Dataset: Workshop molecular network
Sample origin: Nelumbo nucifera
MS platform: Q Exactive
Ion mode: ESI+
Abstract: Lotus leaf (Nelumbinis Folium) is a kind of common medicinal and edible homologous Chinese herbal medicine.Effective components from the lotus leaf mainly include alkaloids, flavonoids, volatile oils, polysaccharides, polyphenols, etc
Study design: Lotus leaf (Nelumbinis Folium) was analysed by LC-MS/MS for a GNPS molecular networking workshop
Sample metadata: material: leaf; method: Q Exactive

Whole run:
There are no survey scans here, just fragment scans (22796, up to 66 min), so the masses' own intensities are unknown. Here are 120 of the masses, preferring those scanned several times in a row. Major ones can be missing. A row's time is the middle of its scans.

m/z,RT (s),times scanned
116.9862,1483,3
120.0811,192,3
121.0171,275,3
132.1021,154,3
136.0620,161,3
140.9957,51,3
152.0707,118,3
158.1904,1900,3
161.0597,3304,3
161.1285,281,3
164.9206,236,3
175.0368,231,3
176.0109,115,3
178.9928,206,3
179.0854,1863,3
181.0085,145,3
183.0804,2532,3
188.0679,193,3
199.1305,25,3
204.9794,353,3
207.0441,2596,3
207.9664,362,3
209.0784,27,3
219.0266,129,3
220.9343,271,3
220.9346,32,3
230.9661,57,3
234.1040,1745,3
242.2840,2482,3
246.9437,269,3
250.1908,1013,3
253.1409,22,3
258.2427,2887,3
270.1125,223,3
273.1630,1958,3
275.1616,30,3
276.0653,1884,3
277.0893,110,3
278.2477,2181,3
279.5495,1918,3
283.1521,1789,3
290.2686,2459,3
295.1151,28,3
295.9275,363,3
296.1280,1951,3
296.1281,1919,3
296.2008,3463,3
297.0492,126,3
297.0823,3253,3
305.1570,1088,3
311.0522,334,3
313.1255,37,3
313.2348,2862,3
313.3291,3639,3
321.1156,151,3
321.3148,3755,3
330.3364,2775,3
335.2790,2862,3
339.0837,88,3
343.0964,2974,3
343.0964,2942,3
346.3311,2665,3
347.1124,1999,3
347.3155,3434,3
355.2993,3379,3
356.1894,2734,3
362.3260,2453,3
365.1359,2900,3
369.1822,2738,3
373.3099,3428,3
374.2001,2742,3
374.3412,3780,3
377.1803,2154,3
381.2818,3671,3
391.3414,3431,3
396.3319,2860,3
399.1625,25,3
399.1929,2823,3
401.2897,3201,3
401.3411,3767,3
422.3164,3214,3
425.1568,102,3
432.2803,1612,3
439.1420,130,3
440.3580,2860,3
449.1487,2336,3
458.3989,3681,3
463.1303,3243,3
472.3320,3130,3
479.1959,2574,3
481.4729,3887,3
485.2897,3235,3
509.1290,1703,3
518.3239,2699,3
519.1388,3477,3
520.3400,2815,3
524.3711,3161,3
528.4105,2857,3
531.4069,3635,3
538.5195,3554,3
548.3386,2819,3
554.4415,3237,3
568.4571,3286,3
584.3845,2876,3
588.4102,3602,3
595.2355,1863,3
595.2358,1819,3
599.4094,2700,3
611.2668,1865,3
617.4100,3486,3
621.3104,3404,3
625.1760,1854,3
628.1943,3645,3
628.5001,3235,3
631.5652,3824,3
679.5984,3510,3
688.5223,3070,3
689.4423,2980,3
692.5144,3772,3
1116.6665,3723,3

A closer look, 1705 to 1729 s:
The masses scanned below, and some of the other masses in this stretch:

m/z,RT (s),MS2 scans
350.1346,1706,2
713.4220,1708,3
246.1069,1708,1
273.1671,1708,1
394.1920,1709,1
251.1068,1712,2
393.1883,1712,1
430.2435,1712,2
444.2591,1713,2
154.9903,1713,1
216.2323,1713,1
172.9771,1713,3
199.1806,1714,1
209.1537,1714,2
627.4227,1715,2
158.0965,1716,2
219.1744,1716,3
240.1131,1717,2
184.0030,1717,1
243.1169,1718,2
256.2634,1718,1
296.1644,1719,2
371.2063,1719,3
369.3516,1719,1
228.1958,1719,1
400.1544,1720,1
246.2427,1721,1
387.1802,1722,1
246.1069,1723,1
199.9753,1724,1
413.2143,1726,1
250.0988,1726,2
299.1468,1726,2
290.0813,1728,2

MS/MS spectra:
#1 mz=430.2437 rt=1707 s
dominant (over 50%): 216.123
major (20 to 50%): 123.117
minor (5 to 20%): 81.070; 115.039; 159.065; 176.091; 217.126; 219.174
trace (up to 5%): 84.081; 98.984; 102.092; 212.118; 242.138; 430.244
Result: Likely COC(=O)CCC(=O)OCCN1C(C)(C)CC(OC(=O)CCC(=O)OC)CC1(C)C (C21H35NO8, [M+H]+). (p = 0.77). Likely class: Carboxylic acids and derivatives.
Candidates for C21H35NO8 [M+H]+, with the chance of each: COC(=O)CCC(=O)OCCN1C(C)(C)CC(OC(=O)CCC(=O)OC)CC1(C)C: 77%; not listed: 23%
Peak assignments: 81.070 C6H9+; 102.092 C5H12NO+; 115.039 C5H7O3+ from *C(=O)CCC(=O)OC; 123.117 C9H15+; 159.065 C7H11O4+ from *CCOC(=O)CCC(=O)OC; 176.091 C7H14NO4+; 216.123 C10H18NO4+; 219.174 C15H23O+; 430.244 C21H36NO8+ precursor

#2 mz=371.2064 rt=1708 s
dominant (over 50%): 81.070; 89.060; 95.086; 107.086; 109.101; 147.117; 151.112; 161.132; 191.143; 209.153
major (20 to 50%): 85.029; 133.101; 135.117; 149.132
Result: C19H31O7+; most likely C19H30O7 as [M+H]+. No structure assigned. (p = 0.92).
Peak assignments: 81.070 C6H9+; 85.029 C4H5O2+; 89.060 C4H9O2+; 95.086 C7H11+; 107.086 C8H11+; 109.101 C8H13+; 133.101 C10H13+; 135.117 C10H15+; 147.117 C11H15+; 149.132 C11H17+; 151.112 C10H15O+; 161.132 C12H17+; 191.143 C13H19O+; 209.153 C13H21O2+

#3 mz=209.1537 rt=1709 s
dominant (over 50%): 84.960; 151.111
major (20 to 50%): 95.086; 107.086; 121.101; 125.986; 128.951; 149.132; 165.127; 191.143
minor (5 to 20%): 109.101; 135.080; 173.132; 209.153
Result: C13H21O2+; most likely C13H20O2 as [M+H]+. No structure assigned. (p = 0.77).
Candidates for C13H20O2 [M+H]+, with the chance of each: CC(=O)C=CC12OC1(C)CCCC2(C)C: 8%; 3,3,5-trimethyl-4-[(E)-3-oxobut-1-enyl]cyclohexan-1-one, CC(=O)C=CC1C(C)CC(=O)CC1(C)C: 6%; not listed: 86%
Peak assignments: 95.086 C7H11+; 107.086 C8H11+; 109.101 C8H13+; 121.101 C9H13+ loss of C4H8O2; 135.080 C9H11O+ loss of C4H10O; 149.132 C11H17+ loss of C2H4O2; 151.111 C10H15O+ loss of C3H6O; 165.127 C11H17O+ loss of C2H4O; 173.132 C13H17+ loss of 2 H2O; 191.143 C13H19O+ loss of H2O; 209.153 C13H21O2+ precursor

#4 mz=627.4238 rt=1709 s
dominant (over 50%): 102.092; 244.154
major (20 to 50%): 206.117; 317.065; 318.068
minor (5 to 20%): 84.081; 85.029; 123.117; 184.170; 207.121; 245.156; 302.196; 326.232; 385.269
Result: Low-mass fragments fit 123.117 C9H15+, 102.092 C5H12NO+, 85.029 C4H5O2+, 84.081 C5H10N+.

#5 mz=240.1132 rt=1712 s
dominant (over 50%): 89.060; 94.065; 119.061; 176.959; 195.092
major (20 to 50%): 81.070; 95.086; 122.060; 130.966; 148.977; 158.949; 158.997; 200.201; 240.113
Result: C14H14N3O+; most likely C14H13N3O as [M+H]+. No structure assigned.

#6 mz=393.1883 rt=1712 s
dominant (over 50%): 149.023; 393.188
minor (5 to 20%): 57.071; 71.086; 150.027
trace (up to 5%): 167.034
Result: C19H30NaO7+; most likely C19H30O7 as [M+Na]+. No structure assigned. Another ion of the same compound would help confirm this. (p = 0.86).
Peak assignments: 57.071 C4H9+; 71.086 C5H11+; 149.023 C8H5O3+; 167.034 C8H7O4+; 393.188 C19H30NaO7+ precursor

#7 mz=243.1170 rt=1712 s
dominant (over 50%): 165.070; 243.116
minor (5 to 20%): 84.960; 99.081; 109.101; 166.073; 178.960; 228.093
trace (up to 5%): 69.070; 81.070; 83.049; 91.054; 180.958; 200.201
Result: The ion is C19H15+. (p = 0.93).
Peak assignments: 91.054 C7H7+; 165.070 C13H9+ loss of C6H6; 228.093 C18H12+•; 243.116 C19H15+ precursor

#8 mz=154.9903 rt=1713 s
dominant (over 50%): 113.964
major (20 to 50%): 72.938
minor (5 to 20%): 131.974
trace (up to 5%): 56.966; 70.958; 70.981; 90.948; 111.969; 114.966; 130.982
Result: Reads as inorganic or metal-containing ion. (p = 0.80)

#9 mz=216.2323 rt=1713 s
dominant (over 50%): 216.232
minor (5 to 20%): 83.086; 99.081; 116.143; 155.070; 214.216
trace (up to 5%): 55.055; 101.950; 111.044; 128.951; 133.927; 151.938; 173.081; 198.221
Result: C13H30NO+; most likely C13H29NO as [M+H]+. No structure assigned.

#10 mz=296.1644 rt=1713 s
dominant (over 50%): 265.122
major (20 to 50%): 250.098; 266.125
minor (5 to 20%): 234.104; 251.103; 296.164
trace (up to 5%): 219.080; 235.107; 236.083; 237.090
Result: Neutral formula C19H21NO2 ([M+H]+); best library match Nuciferine, SMILES COc1cc2c3c(c1OC)-c1ccccc1CC3N(C)CC2. (Alkaloids and derivatives / Aporphines).
Peak assignments: 234.104 C17H14O+•; 250.098 C17H14O2+•; 265.122 C18H17O2+ loss of CH5N; 296.164 C19H22NO2+ precursor

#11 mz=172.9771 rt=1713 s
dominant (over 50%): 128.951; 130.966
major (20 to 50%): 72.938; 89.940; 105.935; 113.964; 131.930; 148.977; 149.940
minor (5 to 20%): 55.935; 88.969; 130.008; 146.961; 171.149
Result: Reads as inorganic or metal-containing ion. (p = 0.80)

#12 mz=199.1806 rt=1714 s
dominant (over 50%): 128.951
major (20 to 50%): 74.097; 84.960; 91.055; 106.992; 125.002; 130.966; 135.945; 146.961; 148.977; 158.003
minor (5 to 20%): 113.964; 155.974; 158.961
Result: Ion formula probably C11H23N2O+. This spectrum alone may not be enough to confirm it. Some main peaks are unassigned, so the spectrum may be mixed.

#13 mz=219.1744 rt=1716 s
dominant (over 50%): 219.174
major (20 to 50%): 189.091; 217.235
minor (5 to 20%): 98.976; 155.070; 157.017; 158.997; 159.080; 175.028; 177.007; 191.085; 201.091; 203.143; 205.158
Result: No confident match or formula.

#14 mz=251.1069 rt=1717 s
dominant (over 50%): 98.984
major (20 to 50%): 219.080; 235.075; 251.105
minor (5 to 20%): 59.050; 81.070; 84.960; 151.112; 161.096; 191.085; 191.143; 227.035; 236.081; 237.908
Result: Ion formula probably C17H15O2+. This spectrum alone may not be enough to confirm it.

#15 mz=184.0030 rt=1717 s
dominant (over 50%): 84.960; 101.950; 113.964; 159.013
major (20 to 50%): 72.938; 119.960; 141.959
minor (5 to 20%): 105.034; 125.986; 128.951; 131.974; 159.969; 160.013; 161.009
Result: Reads as inorganic or metal-containing ion. (p = 0.80)

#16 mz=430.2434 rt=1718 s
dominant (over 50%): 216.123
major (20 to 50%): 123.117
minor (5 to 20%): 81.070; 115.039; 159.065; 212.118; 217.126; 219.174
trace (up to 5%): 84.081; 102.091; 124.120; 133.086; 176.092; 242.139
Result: Likely COC(=O)CCC(=O)OCCN1C(C)(C)CC(OC(=O)CCC(=O)OC)CC1(C)C (C21H35NO8, [M+H]+). (p = 0.77). Likely class: Carboxylic acids and derivatives.
Candidates for C21H35NO8 [M+H]+, with the chance of each: COC(=O)CCC(=O)OCCN1C(C)(C)CC(OC(=O)CCC(=O)OC)CC1(C)C: 77%; not listed: 23%
Peak assignments: 81.070 C6H9+; 115.039 C5H7O3+ from *C(=O)CCC(=O)OC; 123.117 C9H15+; 159.065 C7H11O4+ from *CCOC(=O)CCC(=O)OC; 176.092 C7H14NO4+; 216.123 C10H18NO4+; 219.174 C15H23O+

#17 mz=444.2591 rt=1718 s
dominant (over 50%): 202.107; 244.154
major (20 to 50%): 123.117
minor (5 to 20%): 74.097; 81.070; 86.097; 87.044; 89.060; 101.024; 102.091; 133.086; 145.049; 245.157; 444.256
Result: Ion formula probably C22H38NO8+. (p = 0.65).
Peak assignments: 74.097 C4H12N+; 81.070 C6H9+; 86.097 C5H12N+; 87.044 C4H7O2+; 89.060 C4H9O2+; 101.024 C4H5O3+; 102.091 C5H12NO+; 123.117 C9H15+; 133.086 C6H13O3+; 145.049 C6H9O4+; 202.107 C9H16NO4+; 244.154 C12H22NO4+; 444.256 C22H38NO8+ precursor

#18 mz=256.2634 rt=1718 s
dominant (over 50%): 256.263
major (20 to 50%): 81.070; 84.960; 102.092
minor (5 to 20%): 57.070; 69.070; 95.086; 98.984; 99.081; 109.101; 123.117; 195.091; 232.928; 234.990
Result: C16H34NO+; most likely C16H33NO as [M+H]+. No structure assigned. (p = 0.88).
Peak assignments: 57.070 C4H9+; 69.070 C5H9+; 81.070 C6H9+; 95.086 C7H11+; 99.081 C6H11O+; 102.092 C5H12NO+; 109.101 C8H13+; 123.117 C9H15+; 256.263 C16H34NO+ precursor

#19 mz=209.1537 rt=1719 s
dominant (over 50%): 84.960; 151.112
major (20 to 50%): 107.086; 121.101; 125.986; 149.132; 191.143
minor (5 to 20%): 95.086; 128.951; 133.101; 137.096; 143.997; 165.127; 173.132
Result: C13H21O2+; most likely C13H20O2 as [M+H]+. No structure assigned. (p = 0.76).
Candidates for C13H20O2 [M+H]+, with the chance of each: CC(=O)C=CC12OC1(C)CCCC2(C)C: 8%; 3,3,5-trimethyl-4-[(E)-3-oxobut-1-enyl]cyclohexan-1-one, CC(=O)C=CC1C(C)CC(=O)CC1(C)C: 6%; not listed: 86%
Peak assignments: 95.086 C7H11+; 107.086 C8H11+; 121.101 C9H13+ loss of C4H8O2; 133.101 C10H13+ loss of C3H8O2; 137.096 C9H13O+ loss of C4H8O; 149.132 C11H17+ loss of C2H4O2; 151.112 C10H15O+ loss of C3H6O; 165.127 C11H17O+ loss of C2H4O; 173.132 C13H17+ loss of 2 H2O; 191.143 C13H19O+ loss of H2O

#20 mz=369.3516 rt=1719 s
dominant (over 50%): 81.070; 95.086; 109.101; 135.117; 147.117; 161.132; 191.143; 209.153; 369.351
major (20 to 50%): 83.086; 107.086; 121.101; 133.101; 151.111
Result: Tentatively 5-beta-cholestan-3-beta,6-beta-diol, CC(C)CCCC(C)C1CCC2C3CC(O)C4CC(O)CCC4(C)C3CCC12C or a related isomer (C27H48O2, [M+H-2H2O]+). (p = 0.65). Likely class: Steroids and steroid derivatives.
Peak assignments: 81.070 C6H9+; 83.086 C6H11+; 95.086 C7H11+; 107.086 C8H11+; 109.101 C8H13+; 121.101 C9H13+; 133.101 C10H13+; 135.117 C10H15+; 147.117 C11H15+; 161.132 C12H17+; 369.351 C27H45+ precursor

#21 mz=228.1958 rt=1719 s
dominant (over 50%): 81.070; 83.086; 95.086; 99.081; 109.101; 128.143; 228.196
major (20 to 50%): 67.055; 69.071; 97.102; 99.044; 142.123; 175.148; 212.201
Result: The ion is C13H26NO2+. (p = 1.00).
Peak assignments: 67.055 C5H7+; 69.071 C5H9+; 81.070 C6H9+; 83.086 C6H11+; 95.086 C7H11+; 97.102 C7H13+; 99.044 C5H7O2+; 99.081 C6H11O+; 109.101 C8H13+; 175.148 C13H19+ loss of 2 H2O + NH3; 228.196 C13H26NO2+ precursor

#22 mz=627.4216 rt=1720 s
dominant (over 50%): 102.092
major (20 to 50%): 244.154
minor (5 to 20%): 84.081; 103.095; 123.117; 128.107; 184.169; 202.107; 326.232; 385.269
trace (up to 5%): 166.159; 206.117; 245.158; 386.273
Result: Low-mass fragments fit 128.107 C7H14NO+, 123.117 C9H15+, 102.092 C5H12NO+, 84.081 C5H10N+. Ranked ion formulas (unconfirmed): C33H59N2O9+ 0.36.

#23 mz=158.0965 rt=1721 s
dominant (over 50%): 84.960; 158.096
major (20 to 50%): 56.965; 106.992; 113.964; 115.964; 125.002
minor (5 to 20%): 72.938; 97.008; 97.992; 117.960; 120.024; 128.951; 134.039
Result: Unassigned.

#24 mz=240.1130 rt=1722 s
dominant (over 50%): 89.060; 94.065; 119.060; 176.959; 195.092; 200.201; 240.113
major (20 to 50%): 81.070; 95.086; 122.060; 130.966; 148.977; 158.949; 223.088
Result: C14H14N3O+; most likely C14H13N3O as [M+H]+. No structure assigned.

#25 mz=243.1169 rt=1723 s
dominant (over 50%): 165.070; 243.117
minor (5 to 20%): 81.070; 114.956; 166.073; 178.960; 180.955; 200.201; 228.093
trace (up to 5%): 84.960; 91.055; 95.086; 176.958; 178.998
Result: The ion is C19H15+. (p = 0.93).
Peak assignments: 91.055 C7H7+; 165.070 C13H9+ loss of C6H6; 228.093 C18H12+•; 243.117 C19H15+ precursor

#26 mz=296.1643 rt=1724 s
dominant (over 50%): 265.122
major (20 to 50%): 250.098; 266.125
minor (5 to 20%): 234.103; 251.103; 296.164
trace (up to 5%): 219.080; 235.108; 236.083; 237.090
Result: The ion is C19H22NO2+. (p = 1.00). Likely class: Aporphines.
Peak assignments: 234.103 C17H14O+•; 250.098 C17H14O2+•; 265.122 C18H17O2+ loss of CH5N; 296.164 C19H22NO2+ precursor

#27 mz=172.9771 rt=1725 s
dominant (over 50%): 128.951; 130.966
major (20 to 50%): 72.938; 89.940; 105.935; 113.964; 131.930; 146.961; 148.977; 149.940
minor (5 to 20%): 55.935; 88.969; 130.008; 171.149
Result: Reads as inorganic or metal-containing ion. (p = 0.80)

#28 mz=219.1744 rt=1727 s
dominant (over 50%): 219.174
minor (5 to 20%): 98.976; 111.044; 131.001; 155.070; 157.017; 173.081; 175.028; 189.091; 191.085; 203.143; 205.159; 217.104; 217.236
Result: C15H23O+; most likely C15H22O as [M+H]+. No structure assigned.

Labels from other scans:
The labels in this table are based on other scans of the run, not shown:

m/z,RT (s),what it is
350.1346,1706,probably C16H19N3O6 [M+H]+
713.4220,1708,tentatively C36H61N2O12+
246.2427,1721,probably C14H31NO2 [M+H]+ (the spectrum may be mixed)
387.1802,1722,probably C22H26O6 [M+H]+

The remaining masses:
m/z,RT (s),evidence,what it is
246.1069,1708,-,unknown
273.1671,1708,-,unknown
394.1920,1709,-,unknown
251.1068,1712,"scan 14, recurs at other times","tentatively C17H15O2+ (perhaps background, or a peak's tail)"
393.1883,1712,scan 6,probably C19H30O7 [M+Na]+
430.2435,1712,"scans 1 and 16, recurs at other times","likely COC(=O)CCC(=O)OCCN1C(C)(C)CC(OC(=O)CCC(=O)OC)CC1(C)C, C21H35NO8 [M+H]+, usually a lab contaminant (perhaps background, or a peak's tail)"
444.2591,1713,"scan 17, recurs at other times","tentatively C22H38NO8+ (perhaps background, or a peak's tail)"
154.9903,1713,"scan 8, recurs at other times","probably an inorganic or metal-containing ion (perhaps background, or a peak's tail)"
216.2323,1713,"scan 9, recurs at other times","probably C13H29NO [M+H]+ (perhaps background, or a peak's tail)"
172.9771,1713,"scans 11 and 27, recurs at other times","probably an inorganic or metal-containing ion (perhaps background, or a peak's tail)"
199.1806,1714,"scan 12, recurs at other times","tentatively C11H23N2O+ (the spectrum may be mixed) (perhaps background, or a peak's tail)"
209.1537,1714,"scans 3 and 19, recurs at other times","probably C13H20O2 [M+H]+ (perhaps background, or a peak's tail)"
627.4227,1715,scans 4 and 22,unknown
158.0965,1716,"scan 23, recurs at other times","unknown (perhaps background, or a peak's tail)"
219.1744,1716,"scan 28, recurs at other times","probably C15H22O [M+H]+ (perhaps background, or a peak's tail)"
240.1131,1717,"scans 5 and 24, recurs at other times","probably C14H13N3O [M+H]+ (perhaps background, or a peak's tail)"
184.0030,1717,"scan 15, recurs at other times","probably an inorganic or metal-containing ion (perhaps background, or a peak's tail)"
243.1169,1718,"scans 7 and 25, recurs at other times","C19H15+ (perhaps background, or a peak's tail)"
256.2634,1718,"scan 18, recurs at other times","probably C16H33NO [M+H]+ (perhaps background, or a peak's tail)"
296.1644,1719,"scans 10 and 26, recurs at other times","putatively Nuciferine, C19H21NO2 [M+H]+ (perhaps background, or a peak's tail)"
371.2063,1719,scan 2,probably C19H30O7 [M+H]+
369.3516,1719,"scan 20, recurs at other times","tentatively 5-beta-cholestan-3-beta,6-beta-diol or an isomer, C27H48O2 [M+H-2H2O]+ (perhaps background, or a peak's tail)"
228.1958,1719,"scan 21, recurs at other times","C13H26NO2+ (perhaps background, or a peak's tail)"
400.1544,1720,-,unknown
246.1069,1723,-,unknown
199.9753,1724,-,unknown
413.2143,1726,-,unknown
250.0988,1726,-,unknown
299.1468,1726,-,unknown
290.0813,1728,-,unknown